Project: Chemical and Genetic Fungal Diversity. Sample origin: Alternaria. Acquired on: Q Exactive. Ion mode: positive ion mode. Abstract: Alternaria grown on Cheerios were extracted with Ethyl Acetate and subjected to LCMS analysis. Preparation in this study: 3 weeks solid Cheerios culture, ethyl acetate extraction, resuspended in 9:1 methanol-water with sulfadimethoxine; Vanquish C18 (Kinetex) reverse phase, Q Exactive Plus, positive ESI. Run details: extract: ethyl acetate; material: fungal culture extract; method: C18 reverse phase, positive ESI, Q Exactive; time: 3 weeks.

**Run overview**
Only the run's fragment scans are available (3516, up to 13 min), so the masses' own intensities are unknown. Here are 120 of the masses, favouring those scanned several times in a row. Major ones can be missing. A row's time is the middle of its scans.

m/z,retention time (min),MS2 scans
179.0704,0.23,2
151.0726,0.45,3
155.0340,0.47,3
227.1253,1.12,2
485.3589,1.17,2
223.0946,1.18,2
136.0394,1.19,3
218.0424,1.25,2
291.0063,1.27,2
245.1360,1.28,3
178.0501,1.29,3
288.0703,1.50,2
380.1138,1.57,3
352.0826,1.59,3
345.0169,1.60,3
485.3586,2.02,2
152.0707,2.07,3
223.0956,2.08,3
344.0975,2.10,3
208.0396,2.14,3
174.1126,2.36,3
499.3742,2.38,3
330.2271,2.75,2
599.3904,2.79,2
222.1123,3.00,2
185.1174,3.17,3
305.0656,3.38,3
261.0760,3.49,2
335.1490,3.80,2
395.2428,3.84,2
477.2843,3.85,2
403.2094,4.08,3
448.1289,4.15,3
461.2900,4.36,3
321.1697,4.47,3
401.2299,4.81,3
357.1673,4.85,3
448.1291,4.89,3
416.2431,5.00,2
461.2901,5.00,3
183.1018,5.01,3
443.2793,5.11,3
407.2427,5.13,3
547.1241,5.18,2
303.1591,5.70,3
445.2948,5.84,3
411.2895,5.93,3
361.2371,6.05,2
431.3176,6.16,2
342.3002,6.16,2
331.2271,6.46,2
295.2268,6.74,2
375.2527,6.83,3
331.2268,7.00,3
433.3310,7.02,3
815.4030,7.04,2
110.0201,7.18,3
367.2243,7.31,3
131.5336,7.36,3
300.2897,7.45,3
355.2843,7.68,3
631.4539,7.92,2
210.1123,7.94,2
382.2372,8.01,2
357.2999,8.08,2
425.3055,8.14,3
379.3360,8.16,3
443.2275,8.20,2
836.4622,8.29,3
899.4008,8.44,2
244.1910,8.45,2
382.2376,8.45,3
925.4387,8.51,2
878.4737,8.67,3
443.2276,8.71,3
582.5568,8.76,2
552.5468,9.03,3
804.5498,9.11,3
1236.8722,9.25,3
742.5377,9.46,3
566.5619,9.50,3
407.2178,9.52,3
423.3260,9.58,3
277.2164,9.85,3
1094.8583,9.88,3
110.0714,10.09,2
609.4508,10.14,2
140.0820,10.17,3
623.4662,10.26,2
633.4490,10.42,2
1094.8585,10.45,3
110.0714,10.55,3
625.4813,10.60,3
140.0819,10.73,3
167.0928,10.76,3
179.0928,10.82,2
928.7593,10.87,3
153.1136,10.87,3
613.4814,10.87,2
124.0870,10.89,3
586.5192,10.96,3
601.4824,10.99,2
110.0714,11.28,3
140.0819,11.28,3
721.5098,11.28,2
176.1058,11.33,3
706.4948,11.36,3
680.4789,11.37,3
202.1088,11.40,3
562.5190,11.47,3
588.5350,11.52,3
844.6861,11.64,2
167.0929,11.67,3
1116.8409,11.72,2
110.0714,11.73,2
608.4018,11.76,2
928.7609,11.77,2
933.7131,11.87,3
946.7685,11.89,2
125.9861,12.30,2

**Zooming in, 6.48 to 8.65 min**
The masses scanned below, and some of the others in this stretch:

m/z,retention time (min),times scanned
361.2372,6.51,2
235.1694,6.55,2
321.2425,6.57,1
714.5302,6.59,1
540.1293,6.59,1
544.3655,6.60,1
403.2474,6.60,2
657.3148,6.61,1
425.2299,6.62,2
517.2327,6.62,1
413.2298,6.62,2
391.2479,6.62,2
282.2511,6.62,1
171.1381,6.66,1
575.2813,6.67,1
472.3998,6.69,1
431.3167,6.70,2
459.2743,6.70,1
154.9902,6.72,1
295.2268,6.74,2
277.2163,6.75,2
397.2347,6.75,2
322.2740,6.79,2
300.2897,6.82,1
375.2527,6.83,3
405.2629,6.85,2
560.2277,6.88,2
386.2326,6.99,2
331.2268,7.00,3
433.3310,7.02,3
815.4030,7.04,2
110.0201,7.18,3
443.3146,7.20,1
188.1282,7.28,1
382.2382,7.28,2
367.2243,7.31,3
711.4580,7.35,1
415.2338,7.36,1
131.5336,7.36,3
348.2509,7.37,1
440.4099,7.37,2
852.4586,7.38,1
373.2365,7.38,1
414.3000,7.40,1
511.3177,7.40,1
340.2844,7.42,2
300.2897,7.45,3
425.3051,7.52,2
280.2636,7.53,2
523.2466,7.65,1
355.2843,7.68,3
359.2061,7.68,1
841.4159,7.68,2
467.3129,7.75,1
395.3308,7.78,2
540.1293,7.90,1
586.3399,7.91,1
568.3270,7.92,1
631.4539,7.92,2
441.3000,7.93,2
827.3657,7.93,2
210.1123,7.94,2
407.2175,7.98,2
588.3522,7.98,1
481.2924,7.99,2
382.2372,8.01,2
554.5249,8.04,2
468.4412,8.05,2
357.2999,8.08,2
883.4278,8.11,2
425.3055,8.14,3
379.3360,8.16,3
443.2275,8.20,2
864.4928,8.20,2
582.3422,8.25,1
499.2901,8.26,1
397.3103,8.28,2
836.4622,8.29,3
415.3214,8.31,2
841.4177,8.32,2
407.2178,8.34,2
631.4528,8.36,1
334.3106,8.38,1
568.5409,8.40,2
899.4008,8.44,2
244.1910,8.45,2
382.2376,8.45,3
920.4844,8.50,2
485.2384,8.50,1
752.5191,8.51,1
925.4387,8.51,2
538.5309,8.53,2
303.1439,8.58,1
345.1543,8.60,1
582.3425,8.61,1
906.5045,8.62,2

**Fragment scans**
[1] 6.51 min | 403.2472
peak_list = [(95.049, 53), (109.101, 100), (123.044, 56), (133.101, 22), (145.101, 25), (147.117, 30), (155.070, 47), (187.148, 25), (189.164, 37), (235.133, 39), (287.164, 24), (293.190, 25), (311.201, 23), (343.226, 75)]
Likely formula C24H34O5 ([M+H]+, ion C24H35O5+). Confidence 0.80. Likely class: Prenol lipids.
Peak formulas, by exact mass:
  343.226 C22H31O3+
  311.201 C21H27O2+
  293.190 C21H25O+
  287.164 C18H23O3+
  235.133 C14H19O3+
  189.164 C14H21+
  187.148 C14H19+
  155.070 C8H11O3+
  147.117 C11H15+
  145.101 C11H13+
  133.101 C10H13+
  123.044 C7H7O2+
  109.101 C8H13+
  95.049 C6H7O+

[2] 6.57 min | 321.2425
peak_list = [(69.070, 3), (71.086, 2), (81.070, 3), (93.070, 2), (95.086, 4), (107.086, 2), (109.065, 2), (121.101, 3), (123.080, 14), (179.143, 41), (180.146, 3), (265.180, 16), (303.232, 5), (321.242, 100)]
A weak lead: FA 20:4;O, C20H32O3, [M+H]+. Confidence 0.53.
Peak formulas, by exact mass:
  321.242 C20H33O3+ (precursor)
  303.232 C20H31O2+
  265.180 C16H25O3+
  179.143 C12H19O+
  123.080 C8H11O+
  121.101 C9H13+
  109.065 C7H9O+
  107.086 C8H11+
  95.086 C7H11+
  93.070 C7H9+
  81.070 C6H9+
  71.086 C5H11+
  69.070 C5H9+

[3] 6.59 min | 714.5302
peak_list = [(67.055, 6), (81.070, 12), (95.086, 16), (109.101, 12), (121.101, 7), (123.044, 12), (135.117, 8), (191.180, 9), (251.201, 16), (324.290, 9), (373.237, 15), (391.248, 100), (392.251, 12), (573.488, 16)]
Tentative formulas, best first: C43H72NO7+, score 0.81. Top candidate: [M+H]+ of C43H71NO7. If C43H72NO7+: fragments: 573.488 C37H65O4+, 391.248 C23H35O5+, 373.237 C23H33O4+, 324.290 C20H38NO2+, 251.201 C16H27O2+, 191.180 C14H23+, 135.117 C10H15+, 123.044 C7H7O2+, 121.101 C9H13+, 109.101 C8H13+, 95.086 C7H11+, 81.070 C6H9+, 67.055 C5H7+.

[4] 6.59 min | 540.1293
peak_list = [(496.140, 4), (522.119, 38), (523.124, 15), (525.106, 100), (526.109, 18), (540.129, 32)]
The ion is C30H22NO9+. Confidence 0.94.
Peak formulas, by exact mass:
  540.129 C30H22NO9+ (precursor)
  525.106 C29H19NO9+•
  522.119 C30H20NO8+
  496.140 C29H22NO7+

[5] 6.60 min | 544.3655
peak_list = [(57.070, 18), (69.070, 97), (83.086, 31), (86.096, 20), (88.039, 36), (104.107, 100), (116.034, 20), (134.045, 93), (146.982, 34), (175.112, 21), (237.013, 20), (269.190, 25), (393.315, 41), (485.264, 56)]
Small ions: 116.034 C4H6NO3+, 104.107 C5H14NO+, 88.039 C3H6NO2+, 86.096 C5H12N+, 83.086 C6H11+, 69.070 C5H9+, 57.070 C4H9+. Commonly read as 104.107 (choline), 86.096 (leucine or isoleucine immonium), though other structures fit. Tentative formulas, best first: C29H54NO6S+, score 0.09.

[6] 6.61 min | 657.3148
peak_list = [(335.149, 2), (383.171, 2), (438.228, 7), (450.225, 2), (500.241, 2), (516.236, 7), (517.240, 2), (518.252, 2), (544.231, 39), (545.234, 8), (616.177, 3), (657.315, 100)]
Best ion formula, uncertain: C36H46N2NaO8+. Confidence 0.65.
Peak formulas, by exact mass:
  657.315 C36H46N2NaO8+ (precursor)
  544.231 C30H35NNaO7+
  518.252 C29H37NNaO6+
  516.236 C29H35NNaO6+
  500.241 C29H35NNaO5+
  450.225 C25H33NNaO5+
  438.228 C26H32NO5+
  383.171 C19H27O8+
  335.149 C18H23O6+

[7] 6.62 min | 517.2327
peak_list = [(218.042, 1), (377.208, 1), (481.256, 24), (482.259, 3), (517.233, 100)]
Likely formula C27H39ClO6 ([M+Na]+, ion C27H39ClNaO6+). Confidence 0.83.
Peak formulas, by exact mass:
  517.233 C27H39ClNaO6+ (precursor)
  481.256 C27H38NaO6+

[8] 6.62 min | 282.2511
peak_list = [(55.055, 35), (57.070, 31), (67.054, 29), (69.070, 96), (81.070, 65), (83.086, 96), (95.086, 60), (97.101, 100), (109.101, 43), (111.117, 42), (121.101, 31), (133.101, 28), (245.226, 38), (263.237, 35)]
Best ion formula, uncertain: C18H33O2+. The selected precursor is its M+1 isotope peak. Confidence 0.89.

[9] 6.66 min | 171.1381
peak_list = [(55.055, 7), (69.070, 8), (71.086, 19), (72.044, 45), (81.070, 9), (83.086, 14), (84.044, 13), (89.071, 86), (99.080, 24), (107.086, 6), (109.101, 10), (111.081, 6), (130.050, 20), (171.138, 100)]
Likely formula C10H18O2 ([M+H]+, ion C10H19O2+).

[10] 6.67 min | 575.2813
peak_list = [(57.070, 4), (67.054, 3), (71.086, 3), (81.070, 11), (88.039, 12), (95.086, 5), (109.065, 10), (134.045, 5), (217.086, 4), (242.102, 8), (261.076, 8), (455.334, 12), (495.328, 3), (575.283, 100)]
Small ions: 109.065 C7H9O+, 95.086 C7H11+, 88.039 C3H6NO2+, 81.070 C6H9+, 71.086 C5H11+, 67.054 C5H7+, 57.070 C4H9+.

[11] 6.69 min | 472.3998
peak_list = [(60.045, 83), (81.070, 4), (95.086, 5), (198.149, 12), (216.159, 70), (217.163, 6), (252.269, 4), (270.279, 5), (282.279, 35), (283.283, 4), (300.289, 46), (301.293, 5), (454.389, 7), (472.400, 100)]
A weak lead: Cer 27:1;O4, C27H53NO5, [M+H]+. Confidence 0.68.
Peak formulas, by exact mass:
  472.400 C27H54NO5+ (precursor)
  454.389 C27H52NO4+
  300.289 C18H38NO2+
  282.279 C18H36NO+
  270.279 C17H36NO+
  252.269 C17H34N+
  216.159 C11H22NO3+
  198.149 C11H20NO2+
  95.086 C7H11+
  81.070 C6H9+
  60.045 C2H6NO+

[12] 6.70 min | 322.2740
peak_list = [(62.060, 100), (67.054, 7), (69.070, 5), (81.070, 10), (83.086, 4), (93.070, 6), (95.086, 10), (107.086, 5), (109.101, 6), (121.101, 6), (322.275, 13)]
A weak lead: NAE 18:3, C20H35NO2, [M+H]+. Confidence 0.97.
Peak formulas, by exact mass:
  322.275 C20H36NO2+ (precursor)
  121.101 C9H13+
  109.101 C8H13+
  107.086 C8H11+
  95.086 C7H11+
  93.070 C7H9+
  83.086 C6H11+
  81.070 C6H9+
  69.070 C5H9+
  67.054 C5H7+
  62.060 C2H8NO+

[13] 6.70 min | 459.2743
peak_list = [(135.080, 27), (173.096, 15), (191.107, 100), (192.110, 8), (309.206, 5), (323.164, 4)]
[M+H]+ of C27H38O6, probably CCCCOCCOCC(O)COc1ccc(C(C)(C)c2ccc(OCC3CO3)cc2)cc1. Confidence 0.71. Likely class: Benzene and substituted derivatives.
Peak formulas, by exact mass:
  309.206 C18H29O4+
  191.107 C12H15O2+
  173.096 C12H13O+
  135.080 C9H11O+
Chance of each structure for C27H38O6 [M+H]+:
  CCCCOCCOCC(O)COc1ccc(C(C)(C)c2ccc(OCC3CO3)cc2)cc1 71%
  not listed 29%

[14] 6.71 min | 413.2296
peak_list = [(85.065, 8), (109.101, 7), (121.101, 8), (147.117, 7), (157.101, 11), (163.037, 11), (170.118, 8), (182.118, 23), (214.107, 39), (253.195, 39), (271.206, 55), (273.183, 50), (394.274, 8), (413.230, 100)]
Likely formula C23H34O5 ([M+Na]+, ion C23H34NaO5+). Confidence 0.77.
Peak formulas, by exact mass:
  413.230 C23H34NaO5+ (precursor)
  273.183 C16H26NaO2+
  271.206 C19H27O+
  253.195 C19H25+
  163.037 C7H8NaO3+
  157.101 C12H13+
  147.117 C11H15+
  121.101 C9H13+
  109.101 C8H13+
  85.065 C5H9O+

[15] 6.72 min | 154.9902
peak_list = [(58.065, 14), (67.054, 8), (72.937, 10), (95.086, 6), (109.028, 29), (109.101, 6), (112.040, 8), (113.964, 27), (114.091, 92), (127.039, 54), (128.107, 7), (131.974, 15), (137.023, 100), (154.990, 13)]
Reads as iron adduct ion (FeC4H7N2O+). This scan alone may not settle the call. Confidence 0.91.

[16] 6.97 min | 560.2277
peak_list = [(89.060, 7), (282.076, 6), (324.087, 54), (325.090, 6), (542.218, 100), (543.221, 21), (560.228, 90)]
Ion C32H34NO8+; neutral C32H33NO8, RDBE 17; structure open.
Peak formulas, by exact mass:
  560.228 C32H34NO8+ (precursor)
  542.218 C32H32NO7+
  324.087 C18H14NO5+
  282.076 C16H12NO4+

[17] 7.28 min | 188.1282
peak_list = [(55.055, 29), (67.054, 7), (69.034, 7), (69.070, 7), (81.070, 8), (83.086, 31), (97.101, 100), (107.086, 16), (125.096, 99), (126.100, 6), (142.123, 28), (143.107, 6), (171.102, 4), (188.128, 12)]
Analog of Azelaic acid (O=C(O)CCCCCCCC(=O)O); mass difference -0.9840, +HN -O. So [M+H]+ of C9H17NO3. Likely change: O replaced by NH (such as acid to amide). Treat the relationship as a lead only.
Peak formulas, by exact mass:
  188.128 C9H18NO3+ (precursor)
  171.102 C9H15O3+
  143.107 C8H15O2+
  142.123 C8H16NO+
  125.096 C8H13O+
  107.086 C8H11+
  97.101 C7H13+
  83.086 C6H11+
  81.070 C6H9+
  69.070 C5H9+
  69.034 C4H5O+
  67.054 C5H7+
  55.055 C4H7+

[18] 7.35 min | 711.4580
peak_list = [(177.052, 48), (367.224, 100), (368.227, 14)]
Best ion formula, uncertain: C44H64NaO6+. Confidence 0.72.
Peak formulas, by exact mass:
  367.224 C22H32NaO3+
  177.052 C8H10NaO3+

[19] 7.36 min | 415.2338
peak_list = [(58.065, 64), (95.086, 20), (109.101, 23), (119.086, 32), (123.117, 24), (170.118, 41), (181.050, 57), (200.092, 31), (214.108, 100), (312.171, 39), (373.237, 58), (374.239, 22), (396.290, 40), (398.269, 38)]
Likely Tentoxin, CC(C)CC1NC(=O)C(C)N(C)C(=O)CNC(=O)C(=Cc2ccccc2)N(C)C1=O or a close isomer (C22H30N4O4, [M+H]+). Confidence 0.86. Likely class: Carboxylic acids and derivatives.
Peak formulas, by exact mass:
  373.237 C21H31N3O3+•
  312.171 C18H22N3O2+
  214.108 C10H16NO4+
  200.092 C9H14NO4+
  181.050 C9H9O4+
  170.118 C9H16NO2+
  123.117 C9H15+
  119.086 C9H11+
  109.101 C8H13+
  95.086 C7H11+
  58.065 C3H8N+
Chance of each structure for C22H30N4O4 [M+H]+:
  Tentoxin, CC(C)CC1NC(=O)C(C)N(C)C(=O)CNC(=O)C(=Cc2ccccc2)N(C)C1=O 48%
  CC(C)CC1NC(=O)C(=Cc2ccccc2)N(C)C(=O)CNC(=O)C(C)N(C)C1=O 4%
  CC(C)CC1NC(=O)CNC(=O)C(=Cc2ccccc2)N(C)C(=O)C(C)N(C)C1=O 3%
  not listed 45%

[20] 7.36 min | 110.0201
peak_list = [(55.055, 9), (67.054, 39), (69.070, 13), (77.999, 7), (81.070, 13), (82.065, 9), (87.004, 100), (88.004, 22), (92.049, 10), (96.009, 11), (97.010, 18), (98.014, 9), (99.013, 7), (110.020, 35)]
Reads as inorganic or metal-containing ion. This scan alone may not settle the call. Confidence 0.89.

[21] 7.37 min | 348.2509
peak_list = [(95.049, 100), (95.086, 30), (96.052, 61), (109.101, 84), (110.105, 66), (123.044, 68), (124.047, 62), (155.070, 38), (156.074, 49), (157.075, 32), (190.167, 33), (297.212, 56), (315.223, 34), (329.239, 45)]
The ion is C19H35NNaO3+. This ion alone may not settle the call. Much of the strong signal is not assigned to this ion.

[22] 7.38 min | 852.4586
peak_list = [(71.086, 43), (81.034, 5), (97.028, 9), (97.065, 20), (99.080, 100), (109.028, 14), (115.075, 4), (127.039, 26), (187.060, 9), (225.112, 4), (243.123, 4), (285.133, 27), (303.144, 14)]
Small ions: 127.039 C6H7O3+, 109.028 C6H5O2+, 99.080 C6H11O+, 97.065 C6H9O+, 97.028 C5H5O2+, 81.034 C5H5O+, 71.086 C5H11+.

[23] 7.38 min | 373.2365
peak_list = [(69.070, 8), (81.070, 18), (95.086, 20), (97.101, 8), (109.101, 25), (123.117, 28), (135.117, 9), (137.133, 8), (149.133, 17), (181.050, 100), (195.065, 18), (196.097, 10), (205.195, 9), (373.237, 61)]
Likely formula C23H32O4 ([M+H]+, ion C23H33O4+). Confidence 0.88.
Peak formulas, by exact mass:
  373.237 C23H33O4+ (precursor)
  205.195 C15H25+
  195.065 C10H11O4+
  181.050 C9H9O4+
  149.133 C11H17+
  137.133 C10H17+
  135.117 C10H15+
  123.117 C9H15+
  109.101 C8H13+
  97.101 C7H13+
  95.086 C7H11+
  81.070 C6H9+
  69.070 C5H9+

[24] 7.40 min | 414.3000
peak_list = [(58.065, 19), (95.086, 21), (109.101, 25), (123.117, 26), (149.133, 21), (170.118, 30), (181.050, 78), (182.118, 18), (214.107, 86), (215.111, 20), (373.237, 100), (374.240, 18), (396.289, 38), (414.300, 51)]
The ion is C26H40NO3+. This scan alone may not settle the call.

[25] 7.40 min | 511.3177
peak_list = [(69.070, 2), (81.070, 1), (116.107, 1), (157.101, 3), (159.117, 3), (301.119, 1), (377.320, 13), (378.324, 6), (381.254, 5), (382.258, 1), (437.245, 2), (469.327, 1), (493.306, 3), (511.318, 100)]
Best ion formula, uncertain: C25H48N2NaO5S+. Confidence 0.56.
Peak formulas, by exact mass:
  511.318 C25H48N2NaO5S+ (precursor)
  493.306 C25H46N2NaO4S+
  437.245 C21H38N2NaO4S+
  381.254 C19H38N2NaO2S+
  377.320 C20H45N2O2S+
  301.119 C11H22N2NaO4S+
  159.117 C12H15+
  157.101 C12H13+
  116.107 C6H14NO+
  81.070 C6H9+
  69.070 C5H9+
Chance of each structure for C25H48N2O5S [M+Na]+:
  CCCCCCCCCCCCCC(=O)SCCNC(=O)CCNC(=O)C(O)C(C)(C)CO (in silico) 18%
  not listed 82%

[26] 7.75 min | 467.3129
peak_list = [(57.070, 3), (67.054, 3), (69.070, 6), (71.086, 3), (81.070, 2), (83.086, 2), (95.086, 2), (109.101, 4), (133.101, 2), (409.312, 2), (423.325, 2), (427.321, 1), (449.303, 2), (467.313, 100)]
Likely formula C28H44O4 ([M+Na]+, ion C28H44NaO4+). Confidence 0.90.
Peak formulas, by exact mass:
  467.313 C28H44NaO4+ (precursor)
  449.303 C28H42NaO3+
  427.321 C28H43O3+
  133.101 C10H13+
  109.101 C8H13+
  95.086 C7H11+
  83.086 C6H11+
  81.070 C6H9+
  71.086 C5H11+
  69.070 C5H9+
  67.054 C5H7+
  57.070 C4H9+

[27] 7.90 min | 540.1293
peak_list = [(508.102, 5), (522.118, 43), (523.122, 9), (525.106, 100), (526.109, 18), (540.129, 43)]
The ion is C30H22NO9+. Confidence 0.94. Likely class: Isoquinolines and derivatives.
Peak formulas, by exact mass:
  540.129 C30H22NO9+ (precursor)
  525.106 C29H19NO9+•
  522.118 C30H20NO8+
  508.102 C29H18NO8+

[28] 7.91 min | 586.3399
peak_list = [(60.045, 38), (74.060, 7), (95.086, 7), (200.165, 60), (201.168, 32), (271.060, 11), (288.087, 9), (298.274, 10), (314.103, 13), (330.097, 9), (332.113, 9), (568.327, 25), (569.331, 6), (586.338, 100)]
Small ions: 95.086 C7H11+, 74.060 C3H8NO+, 60.045 C2H6NO+.

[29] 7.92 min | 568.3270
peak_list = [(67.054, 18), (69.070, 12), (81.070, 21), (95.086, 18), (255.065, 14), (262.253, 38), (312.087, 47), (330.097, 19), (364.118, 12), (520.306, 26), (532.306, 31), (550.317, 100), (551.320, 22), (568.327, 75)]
Best ion formula, uncertain: C33H46NO7+. Confidence 0.83.
Peak formulas, by exact mass:
  568.327 C33H46NO7+ (precursor)
  550.317 C33H44NO6+
  532.306 C33H42NO5+
  520.306 C32H42NO5+
  330.097 C17H16NO6+
  312.087 C17H14NO5+
  262.253 C18H32N+
  255.065 C15H11O4+
  95.086 C7H11+
  81.070 C6H9+
  69.070 C5H9+
  67.054 C5H7+

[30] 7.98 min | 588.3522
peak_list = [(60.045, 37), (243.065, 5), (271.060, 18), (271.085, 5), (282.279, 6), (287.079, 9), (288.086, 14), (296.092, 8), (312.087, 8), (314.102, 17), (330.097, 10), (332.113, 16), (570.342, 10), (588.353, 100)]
Best ion formula, uncertain: C33H50NO8+. Confidence 0.63.
Peak formulas, by exact mass:
  588.353 C33H50NO8+ (precursor)
  570.342 C33H48NO7+
  332.113 C17H18NO6+
  330.097 C17H16NO6+
  314.102 C17H16NO5+
  312.087 C17H14NO5+
  296.092 C17H14NO4+
  288.086 C15H14NO5+
  287.079 C15H13NO5+•
  282.279 C18H36NO+
  271.085 C15H13NO4+•
  271.060 C15H11O5+
  243.065 C14H11O4+
  60.045 C2H6NO+

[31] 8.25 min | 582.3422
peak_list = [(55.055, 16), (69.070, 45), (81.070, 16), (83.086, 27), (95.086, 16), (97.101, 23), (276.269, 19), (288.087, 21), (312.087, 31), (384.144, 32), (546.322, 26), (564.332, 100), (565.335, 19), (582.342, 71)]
Best ion formula, uncertain: C34H48NO7+. Confidence 0.75.
Peak formulas, by exact mass:
  582.342 C34H48NO7+ (precursor)
  564.332 C34H46NO6+
  546.322 C34H44NO5+
  384.144 C21H22NO6+
  312.087 C17H14NO5+
  288.087 C15H14NO5+
  276.269 C19H34N+
  97.101 C7H13+
  95.086 C7H11+
  83.086 C6H11+
  81.070 C6H9+
  69.070 C5H9+
  55.055 C4H7+

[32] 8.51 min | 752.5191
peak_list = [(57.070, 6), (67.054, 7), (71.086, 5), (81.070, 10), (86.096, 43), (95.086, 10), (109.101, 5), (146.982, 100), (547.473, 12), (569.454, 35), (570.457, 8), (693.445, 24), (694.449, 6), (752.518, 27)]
Likely formula C40H76NO8P ([M+Na]+, ion C40H76NNaO8P+). Confidence 0.94.
Peak formulas, by exact mass:
  752.518 C40H76NNaO8P+ (precursor)
  693.445 C37H67NaO8P+
  547.473 C35H63O4+
  146.982 C2H5NaO4P+
  109.101 C8H13+
  95.086 C7H11+
  86.096 C5H12N+
  81.070 C6H9+
  71.086 C5H11+
  67.054 C5H7+
  57.070 C4H9+

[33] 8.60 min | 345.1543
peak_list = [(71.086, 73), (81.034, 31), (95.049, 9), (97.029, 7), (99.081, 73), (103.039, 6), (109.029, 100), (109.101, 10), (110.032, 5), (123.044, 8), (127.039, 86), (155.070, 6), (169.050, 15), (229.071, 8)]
Best ion formula, uncertain: C16H25O8+. Confidence 0.88.
Peak formulas, by exact mass:
  229.071 C10H13O6+
  169.050 C8H9O4+
  155.070 C8H11O3+
  127.039 C6H7O3+
  123.044 C7H7O2+
  109.101 C8H13+
  109.029 C6H5O2+
  103.039 C4H7O3+
  99.081 C6H11O+
  97.029 C5H5O2+
  95.049 C6H7O+
  81.034 C5H5O+
  71.086 C5H11+

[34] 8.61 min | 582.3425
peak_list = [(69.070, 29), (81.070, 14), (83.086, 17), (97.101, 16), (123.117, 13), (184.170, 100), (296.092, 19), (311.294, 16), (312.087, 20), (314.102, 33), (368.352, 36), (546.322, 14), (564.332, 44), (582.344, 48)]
Precursor ion composition C34H48NO7+; no structure assigned.
Peak formulas, by exact mass:
  582.344 C34H48NO7+ (precursor)
  564.332 C34H46NO6+
  546.322 C34H44NO5+
  314.102 C17H16NO5+
  312.087 C17H14NO5+
  311.294 C20H39O2+
  296.092 C17H14NO4+
  184.170 C11H22NO+
  123.117 C9H15+
  97.101 C7H13+
  83.086 C6H11+
  81.070 C6H9+
  69.070 C5H9+

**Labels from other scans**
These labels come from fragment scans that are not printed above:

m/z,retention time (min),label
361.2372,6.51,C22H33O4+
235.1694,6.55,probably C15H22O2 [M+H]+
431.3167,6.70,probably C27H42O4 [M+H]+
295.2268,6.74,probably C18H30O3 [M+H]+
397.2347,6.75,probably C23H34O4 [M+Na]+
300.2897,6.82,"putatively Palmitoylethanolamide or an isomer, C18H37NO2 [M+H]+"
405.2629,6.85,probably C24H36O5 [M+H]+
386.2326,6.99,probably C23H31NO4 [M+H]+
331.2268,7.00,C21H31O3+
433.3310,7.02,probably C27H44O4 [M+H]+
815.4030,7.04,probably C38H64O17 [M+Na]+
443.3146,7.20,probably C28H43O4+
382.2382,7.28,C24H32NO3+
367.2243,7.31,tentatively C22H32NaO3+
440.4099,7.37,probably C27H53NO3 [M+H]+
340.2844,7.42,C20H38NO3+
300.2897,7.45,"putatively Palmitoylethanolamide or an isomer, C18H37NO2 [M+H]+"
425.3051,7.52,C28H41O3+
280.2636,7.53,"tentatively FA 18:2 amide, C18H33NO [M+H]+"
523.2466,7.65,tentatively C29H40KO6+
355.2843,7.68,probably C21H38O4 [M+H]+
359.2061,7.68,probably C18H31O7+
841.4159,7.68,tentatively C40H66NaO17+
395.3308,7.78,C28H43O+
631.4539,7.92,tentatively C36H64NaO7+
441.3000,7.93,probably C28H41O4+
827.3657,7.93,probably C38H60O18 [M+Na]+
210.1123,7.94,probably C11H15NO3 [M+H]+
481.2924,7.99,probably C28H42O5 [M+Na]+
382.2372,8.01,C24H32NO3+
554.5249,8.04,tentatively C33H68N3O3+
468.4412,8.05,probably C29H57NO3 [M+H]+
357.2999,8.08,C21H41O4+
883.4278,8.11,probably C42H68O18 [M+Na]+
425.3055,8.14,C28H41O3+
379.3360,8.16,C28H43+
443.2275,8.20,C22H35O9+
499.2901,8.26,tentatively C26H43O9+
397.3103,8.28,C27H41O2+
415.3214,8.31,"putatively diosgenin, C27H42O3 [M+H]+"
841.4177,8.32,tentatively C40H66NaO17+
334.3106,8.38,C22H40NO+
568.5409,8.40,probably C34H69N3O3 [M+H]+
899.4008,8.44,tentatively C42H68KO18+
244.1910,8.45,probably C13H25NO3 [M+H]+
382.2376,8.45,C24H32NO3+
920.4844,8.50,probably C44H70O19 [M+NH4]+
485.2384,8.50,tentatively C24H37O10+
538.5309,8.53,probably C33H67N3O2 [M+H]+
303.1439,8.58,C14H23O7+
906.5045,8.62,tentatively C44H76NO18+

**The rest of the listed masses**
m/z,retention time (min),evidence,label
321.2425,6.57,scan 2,"tentatively FA 20:4;O, C20H32O3 [M+H]+"
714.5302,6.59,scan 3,no label
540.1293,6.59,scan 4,C30H22NO9+
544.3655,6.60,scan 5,no label
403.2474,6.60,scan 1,probably C24H34O5 [M+H]+
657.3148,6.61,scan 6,tentatively C36H46N2NaO8+
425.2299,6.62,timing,probably [M+Na]+ of the molecule that gives 403.2474 (C24H34O5)
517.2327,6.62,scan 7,probably C27H39ClO6 [M+Na]+
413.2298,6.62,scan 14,probably C23H34O5 [M+Na]+
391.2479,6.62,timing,probably [M+H]+ of the molecule that gives 413.2298 (C23H34O5)
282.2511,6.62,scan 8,perhaps an isotope peak of C18H33O2+
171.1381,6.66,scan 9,probably C10H18O2 [M+H]+
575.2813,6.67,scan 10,no label
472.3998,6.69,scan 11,"tentatively Cer 27:1;O4, C27H53NO5 [M+H]+"
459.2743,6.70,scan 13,"likely CCCCOCCOCC(O)COc1ccc(C(C)(C)c2ccc(OCC3CO3)cc2)cc1, C27H38O6 [M+H]+, usually a lab contaminant"
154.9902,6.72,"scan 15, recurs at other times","probably an iron adduct ion (perhaps background, or a peak's tail)"
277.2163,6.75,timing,probably [M+H-H2O]+ of the molecule that gives 295.2268 (C18H30O3)
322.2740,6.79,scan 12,"tentatively NAE 18:3, C20H35NO2 [M+H]+"
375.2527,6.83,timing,probably [M+H]+ of the molecule that gives 397.2347 (C23H34O4)
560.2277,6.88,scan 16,C32H34NO8+
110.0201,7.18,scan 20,probably an inorganic or metal-containing ion
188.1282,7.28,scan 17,probably C9H17NO3 [M+H]+
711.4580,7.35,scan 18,tentatively C44H64NaO6+
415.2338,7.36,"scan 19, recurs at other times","likely Tentoxin or an isomer, C22H30N4O4 [M+H]+ (perhaps background, or a peak's tail)"
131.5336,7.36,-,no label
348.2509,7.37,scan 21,probably C19H35NNaO3+ (the spectrum may be mixed)
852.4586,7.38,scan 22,no label
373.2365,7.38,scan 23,probably C23H32O4 [M+H]+
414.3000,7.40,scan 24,probably C26H40NO3+
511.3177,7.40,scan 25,tentatively C25H48N2NaO5S+
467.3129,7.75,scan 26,probably C28H44O4 [M+Na]+
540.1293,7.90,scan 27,C30H22NO9+
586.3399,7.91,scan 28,no label
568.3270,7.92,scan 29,tentatively C33H46NO7+
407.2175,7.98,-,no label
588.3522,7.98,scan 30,tentatively C33H50NO8+
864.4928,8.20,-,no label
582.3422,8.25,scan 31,tentatively C34H48NO7+
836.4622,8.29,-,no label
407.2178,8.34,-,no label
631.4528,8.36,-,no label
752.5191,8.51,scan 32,probably C40H76NO8P [M+Na]+
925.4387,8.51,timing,probably [M+Na]+ of the molecule that gives 920.4844 (C44H70O19)
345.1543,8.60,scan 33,tentatively C16H25O8+
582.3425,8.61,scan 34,C34H48NO7+

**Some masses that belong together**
- At 6.60 min, 2 masses probably come from one molecule, C24H34O5: 403.2474 [M+H]+ and 425.2299 [M+Na]+.
- At 6.62 min, 2 masses probably come from one molecule, C23H34O5: 413.2298 [M+Na]+ and 391.2479 [M+H]+.
- At 6.74 min, 2 masses probably come from one molecule, C18H30O3: 295.2268 [M+H]+ and 277.2163 [M+H-H2O]+.
- At 6.75 min, 2 masses probably come from one molecule, C23H34O4: 397.2347 [M+Na]+ and 375.2527 [M+H]+.
- At 8.50 min, 2 masses probably come from one molecule, C44H70O19: 920.4844 [M+NH4]+ and 925.4387 [M+Na]+.